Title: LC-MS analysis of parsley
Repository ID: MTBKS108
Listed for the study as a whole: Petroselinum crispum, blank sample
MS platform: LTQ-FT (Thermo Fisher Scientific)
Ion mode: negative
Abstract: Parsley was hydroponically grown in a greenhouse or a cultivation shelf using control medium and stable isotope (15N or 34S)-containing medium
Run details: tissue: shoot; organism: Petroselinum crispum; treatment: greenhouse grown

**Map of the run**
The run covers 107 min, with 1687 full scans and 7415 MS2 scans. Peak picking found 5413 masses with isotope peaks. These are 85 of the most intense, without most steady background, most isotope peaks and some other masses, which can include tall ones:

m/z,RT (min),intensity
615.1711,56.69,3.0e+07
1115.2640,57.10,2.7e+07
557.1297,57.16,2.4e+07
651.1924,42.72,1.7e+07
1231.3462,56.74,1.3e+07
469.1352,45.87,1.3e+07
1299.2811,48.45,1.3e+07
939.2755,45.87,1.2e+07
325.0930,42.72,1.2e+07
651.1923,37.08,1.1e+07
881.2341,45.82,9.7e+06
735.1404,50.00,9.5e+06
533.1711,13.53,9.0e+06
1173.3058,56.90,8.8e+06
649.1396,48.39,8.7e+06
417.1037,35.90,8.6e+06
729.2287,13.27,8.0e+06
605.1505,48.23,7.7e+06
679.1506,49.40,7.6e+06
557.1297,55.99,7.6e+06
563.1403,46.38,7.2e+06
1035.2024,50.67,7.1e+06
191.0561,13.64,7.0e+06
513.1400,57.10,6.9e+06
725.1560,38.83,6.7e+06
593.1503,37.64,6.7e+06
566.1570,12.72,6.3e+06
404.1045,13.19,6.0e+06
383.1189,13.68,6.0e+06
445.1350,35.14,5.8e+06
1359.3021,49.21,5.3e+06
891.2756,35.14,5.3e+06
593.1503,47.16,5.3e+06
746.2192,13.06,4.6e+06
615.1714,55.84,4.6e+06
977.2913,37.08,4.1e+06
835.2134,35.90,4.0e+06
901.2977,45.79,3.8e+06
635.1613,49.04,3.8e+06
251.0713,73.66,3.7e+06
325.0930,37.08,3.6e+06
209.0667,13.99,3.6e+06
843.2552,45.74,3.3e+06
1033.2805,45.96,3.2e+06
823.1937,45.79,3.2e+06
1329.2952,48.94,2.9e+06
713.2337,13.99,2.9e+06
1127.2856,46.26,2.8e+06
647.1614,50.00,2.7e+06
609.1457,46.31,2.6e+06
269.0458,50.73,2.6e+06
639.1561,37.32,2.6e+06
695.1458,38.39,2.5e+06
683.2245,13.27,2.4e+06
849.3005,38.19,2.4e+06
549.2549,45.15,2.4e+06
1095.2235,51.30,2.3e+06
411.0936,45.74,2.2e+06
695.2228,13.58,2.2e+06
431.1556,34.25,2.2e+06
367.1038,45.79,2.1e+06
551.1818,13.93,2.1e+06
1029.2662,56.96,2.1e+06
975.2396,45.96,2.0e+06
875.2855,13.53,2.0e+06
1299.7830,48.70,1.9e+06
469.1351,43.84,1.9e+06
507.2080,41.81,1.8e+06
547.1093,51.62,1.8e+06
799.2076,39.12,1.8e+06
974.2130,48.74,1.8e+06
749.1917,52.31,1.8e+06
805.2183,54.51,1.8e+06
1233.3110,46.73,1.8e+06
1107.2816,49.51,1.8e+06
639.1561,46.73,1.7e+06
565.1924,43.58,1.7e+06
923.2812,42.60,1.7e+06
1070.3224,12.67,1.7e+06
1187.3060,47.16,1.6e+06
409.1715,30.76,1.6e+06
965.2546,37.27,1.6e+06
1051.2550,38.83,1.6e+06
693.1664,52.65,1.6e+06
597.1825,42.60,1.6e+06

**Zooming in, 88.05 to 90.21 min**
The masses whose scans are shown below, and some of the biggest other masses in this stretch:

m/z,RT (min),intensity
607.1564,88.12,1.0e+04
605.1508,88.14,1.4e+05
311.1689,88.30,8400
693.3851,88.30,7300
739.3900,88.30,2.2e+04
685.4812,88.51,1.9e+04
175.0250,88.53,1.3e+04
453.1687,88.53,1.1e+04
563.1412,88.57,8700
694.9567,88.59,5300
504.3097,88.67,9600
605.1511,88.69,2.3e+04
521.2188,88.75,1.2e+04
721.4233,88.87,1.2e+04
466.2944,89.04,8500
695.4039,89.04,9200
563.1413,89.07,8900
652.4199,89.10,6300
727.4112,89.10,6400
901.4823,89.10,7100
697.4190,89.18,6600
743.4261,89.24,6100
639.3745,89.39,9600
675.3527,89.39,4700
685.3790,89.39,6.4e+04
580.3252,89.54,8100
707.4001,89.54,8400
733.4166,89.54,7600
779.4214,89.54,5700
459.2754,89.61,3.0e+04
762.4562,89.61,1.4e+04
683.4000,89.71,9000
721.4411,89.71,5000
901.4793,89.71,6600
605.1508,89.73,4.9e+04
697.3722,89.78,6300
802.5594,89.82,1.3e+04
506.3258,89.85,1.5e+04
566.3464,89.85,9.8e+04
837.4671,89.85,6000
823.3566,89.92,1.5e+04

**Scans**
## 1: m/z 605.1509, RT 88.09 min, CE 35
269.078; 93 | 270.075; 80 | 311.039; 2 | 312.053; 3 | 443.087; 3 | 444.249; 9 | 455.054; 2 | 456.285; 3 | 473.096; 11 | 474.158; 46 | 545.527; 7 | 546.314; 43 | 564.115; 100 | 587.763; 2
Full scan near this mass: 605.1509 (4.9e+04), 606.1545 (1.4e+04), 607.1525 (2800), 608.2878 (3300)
The ion is C28H29O15-. Confidence 0.91.
Assigned peaks: m/z 270.075 C12H14O7-•; m/z 473.096 C19H21O14-; m/z 564.115 C25H24O15-•

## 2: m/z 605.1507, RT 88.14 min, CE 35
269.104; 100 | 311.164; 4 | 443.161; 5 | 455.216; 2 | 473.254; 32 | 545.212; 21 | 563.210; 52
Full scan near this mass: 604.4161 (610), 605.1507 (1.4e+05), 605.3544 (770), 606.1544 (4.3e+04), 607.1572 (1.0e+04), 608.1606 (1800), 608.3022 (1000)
Best ion formula, uncertain: C28H29O15-. This scan alone may not settle the call. Some main peaks are unassigned, so the spectrum may be mixed.

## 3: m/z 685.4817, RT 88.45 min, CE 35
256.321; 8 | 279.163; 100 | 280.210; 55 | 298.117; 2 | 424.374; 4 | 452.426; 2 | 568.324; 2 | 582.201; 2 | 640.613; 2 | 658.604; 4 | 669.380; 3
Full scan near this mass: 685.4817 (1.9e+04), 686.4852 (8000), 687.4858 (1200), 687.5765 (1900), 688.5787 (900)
Best ion formula, uncertain: C38H70O8P-. This scan alone may not settle the call. Some main peaks are unassigned, so the spectrum may be mixed.

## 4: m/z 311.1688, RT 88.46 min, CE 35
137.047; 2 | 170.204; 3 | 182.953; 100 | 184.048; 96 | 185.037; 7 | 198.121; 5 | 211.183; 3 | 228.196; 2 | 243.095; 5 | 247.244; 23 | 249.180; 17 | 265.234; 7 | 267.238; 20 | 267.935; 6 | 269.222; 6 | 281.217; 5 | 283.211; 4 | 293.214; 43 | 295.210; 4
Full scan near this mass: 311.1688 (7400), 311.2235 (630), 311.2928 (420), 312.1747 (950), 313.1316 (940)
Best ion formula, uncertain: C17H27O3S-. This scan alone may not settle the call. Some main peaks are unassigned, so the spectrum may be mixed.

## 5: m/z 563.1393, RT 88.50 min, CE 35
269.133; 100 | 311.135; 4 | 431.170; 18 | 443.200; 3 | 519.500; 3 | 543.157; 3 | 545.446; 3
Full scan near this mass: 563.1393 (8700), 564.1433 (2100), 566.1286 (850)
Best ion formula, uncertain: C26H27O14-. This scan alone may not settle the call. Confidence 0.90.
Structure candidates for C26H28O14 [M-H]-, most likely first: 0.16 Schaftoside, O=c1cc(-c2ccc(O)cc2)oc2c(C3OCC(O)C(O)C3O)c(O)c(C3OC(CO)C(O)C(O)C3O)c(O)c12; 0.05 Isoschaftoside, O=c1cc(-c2ccc(O)cc2)oc2c(C3OC(CO)C(O)C(O)C3O)c(O)c(C3OCC(O)C(O)C3O)c(O)c12; 0.04 Apiin, O=c1cc(-c2ccc(O)cc2)oc2cc(OC3OC(CO)C(O)C(O)C3OC3OCC(O)(CO)C3O)cc(O)c12; 0.75 none of these
Assigned peaks: m/z 269.133 C21H17-; m/z 431.170 C23H27O8-

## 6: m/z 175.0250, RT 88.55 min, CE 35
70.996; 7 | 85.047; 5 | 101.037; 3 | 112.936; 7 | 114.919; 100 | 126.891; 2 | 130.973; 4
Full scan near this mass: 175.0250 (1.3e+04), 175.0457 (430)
Likely inorganic or metal-containing ion. This scan alone may not settle the call. Confidence 0.78.

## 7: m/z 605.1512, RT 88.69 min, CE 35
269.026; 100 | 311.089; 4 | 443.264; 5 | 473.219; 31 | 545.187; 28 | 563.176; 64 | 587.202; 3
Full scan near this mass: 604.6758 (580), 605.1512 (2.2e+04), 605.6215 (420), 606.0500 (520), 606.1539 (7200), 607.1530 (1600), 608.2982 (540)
Best ion formula, uncertain: C28H29O15-. This scan alone may not settle the call. Some main peaks are unassigned, so the spectrum may be mixed.

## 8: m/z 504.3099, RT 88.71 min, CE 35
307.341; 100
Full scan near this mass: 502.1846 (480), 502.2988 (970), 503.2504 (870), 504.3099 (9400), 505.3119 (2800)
Best ion formula, uncertain: C25H47NO7P-. This scan alone may not settle the call. Some main peaks are unassigned, so the spectrum may be mixed.

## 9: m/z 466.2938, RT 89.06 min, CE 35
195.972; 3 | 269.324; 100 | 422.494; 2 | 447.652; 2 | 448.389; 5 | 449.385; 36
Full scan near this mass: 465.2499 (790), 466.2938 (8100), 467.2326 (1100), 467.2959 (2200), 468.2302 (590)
Best ion formula, uncertain: C22H45NO7P-.

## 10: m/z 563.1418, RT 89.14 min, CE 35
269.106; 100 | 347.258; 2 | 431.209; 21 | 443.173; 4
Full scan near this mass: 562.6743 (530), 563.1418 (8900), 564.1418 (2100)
Best ion formula, uncertain: C26H27O14-. This scan alone may not settle the call. Some main peaks are unassigned, so the spectrum may be mixed.

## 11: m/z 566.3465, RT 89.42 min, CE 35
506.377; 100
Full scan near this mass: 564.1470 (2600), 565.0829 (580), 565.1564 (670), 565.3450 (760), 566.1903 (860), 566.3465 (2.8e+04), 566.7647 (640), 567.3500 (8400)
Best ion formula, uncertain: C27H53NO9P-. This scan alone may not settle the call. Some main peaks are unassigned, so the spectrum may be mixed.

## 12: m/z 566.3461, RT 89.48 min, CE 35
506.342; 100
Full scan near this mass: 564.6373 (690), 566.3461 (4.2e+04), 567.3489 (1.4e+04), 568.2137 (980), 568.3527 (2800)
Best ion formula, uncertain: C27H53NO9P-. This scan alone may not settle the call.

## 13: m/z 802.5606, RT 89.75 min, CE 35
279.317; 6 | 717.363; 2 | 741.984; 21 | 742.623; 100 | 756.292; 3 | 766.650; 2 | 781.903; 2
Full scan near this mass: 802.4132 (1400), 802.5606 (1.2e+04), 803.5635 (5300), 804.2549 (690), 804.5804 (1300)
The ion is C43H81NO10P-. Some main peaks are unassigned, so the spectrum may be mixed.

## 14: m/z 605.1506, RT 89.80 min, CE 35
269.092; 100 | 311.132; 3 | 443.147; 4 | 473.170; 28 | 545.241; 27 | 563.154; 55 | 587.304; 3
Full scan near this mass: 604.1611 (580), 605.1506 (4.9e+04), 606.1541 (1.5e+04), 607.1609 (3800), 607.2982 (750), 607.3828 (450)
Best ion formula, uncertain: C28H29O15-. This scan alone may not settle the call. Some main peaks are unassigned, so the spectrum may be mixed.

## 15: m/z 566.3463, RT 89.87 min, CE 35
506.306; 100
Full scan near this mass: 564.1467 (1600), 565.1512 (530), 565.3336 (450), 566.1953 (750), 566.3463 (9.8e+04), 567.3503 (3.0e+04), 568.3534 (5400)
Best ion formula, uncertain: C27H53NO9P-. This scan alone may not settle the call.

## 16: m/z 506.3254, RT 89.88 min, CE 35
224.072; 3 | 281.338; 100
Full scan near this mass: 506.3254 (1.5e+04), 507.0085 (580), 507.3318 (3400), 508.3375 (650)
Best ion formula, uncertain: C25H49NO7P-. Another ion of the same compound would help confirm this. Some main peaks are unassigned, so the spectrum may be mixed.

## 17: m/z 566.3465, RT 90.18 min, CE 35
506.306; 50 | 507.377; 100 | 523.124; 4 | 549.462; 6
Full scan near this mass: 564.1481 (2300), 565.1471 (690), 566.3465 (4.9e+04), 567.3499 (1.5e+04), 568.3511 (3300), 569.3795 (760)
Best ion formula, uncertain: C27H53NO9P-.

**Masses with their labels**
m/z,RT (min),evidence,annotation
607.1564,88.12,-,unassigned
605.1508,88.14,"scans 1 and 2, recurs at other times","C28H29O15- (perhaps background, or a peak's tail)"
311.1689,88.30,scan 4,tentatively C17H27O3S- (the spectrum may be mixed)
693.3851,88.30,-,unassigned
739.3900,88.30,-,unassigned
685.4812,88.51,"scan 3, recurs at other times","tentatively C38H70O8P- (the spectrum may be mixed) (perhaps background, or a peak's tail)"
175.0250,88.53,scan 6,probably an inorganic or metal-containing ion
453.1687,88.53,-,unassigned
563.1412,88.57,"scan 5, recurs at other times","tentatively C26H27O14- (perhaps background, or a peak's tail)"
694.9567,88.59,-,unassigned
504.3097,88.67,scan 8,tentatively C25H47NO7P- (the spectrum may be mixed)
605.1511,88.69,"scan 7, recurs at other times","tentatively C28H29O15- (the spectrum may be mixed) (perhaps background, or a peak's tail)"
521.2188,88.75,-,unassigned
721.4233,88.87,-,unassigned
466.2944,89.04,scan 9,tentatively C22H45NO7P-
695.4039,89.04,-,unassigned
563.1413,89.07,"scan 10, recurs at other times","tentatively C26H27O14- (the spectrum may be mixed) (perhaps background, or a peak's tail)"
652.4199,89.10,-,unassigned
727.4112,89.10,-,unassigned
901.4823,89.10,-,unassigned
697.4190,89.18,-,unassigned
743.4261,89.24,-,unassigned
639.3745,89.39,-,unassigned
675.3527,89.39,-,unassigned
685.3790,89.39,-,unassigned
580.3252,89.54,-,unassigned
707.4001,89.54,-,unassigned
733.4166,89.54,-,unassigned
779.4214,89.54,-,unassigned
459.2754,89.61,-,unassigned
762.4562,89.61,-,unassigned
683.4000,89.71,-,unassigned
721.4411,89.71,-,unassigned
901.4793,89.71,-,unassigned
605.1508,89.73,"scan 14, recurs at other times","tentatively C28H29O15- (the spectrum may be mixed) (perhaps background, or a peak's tail)"
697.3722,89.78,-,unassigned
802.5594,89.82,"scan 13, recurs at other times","probably C43H81NO10P- (the spectrum may be mixed) (perhaps background, or a peak's tail)"
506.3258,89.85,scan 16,tentatively C25H49NO7P- (the spectrum may be mixed)
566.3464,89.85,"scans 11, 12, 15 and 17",tentatively C27H53NO9P- (the spectrum may be mixed)
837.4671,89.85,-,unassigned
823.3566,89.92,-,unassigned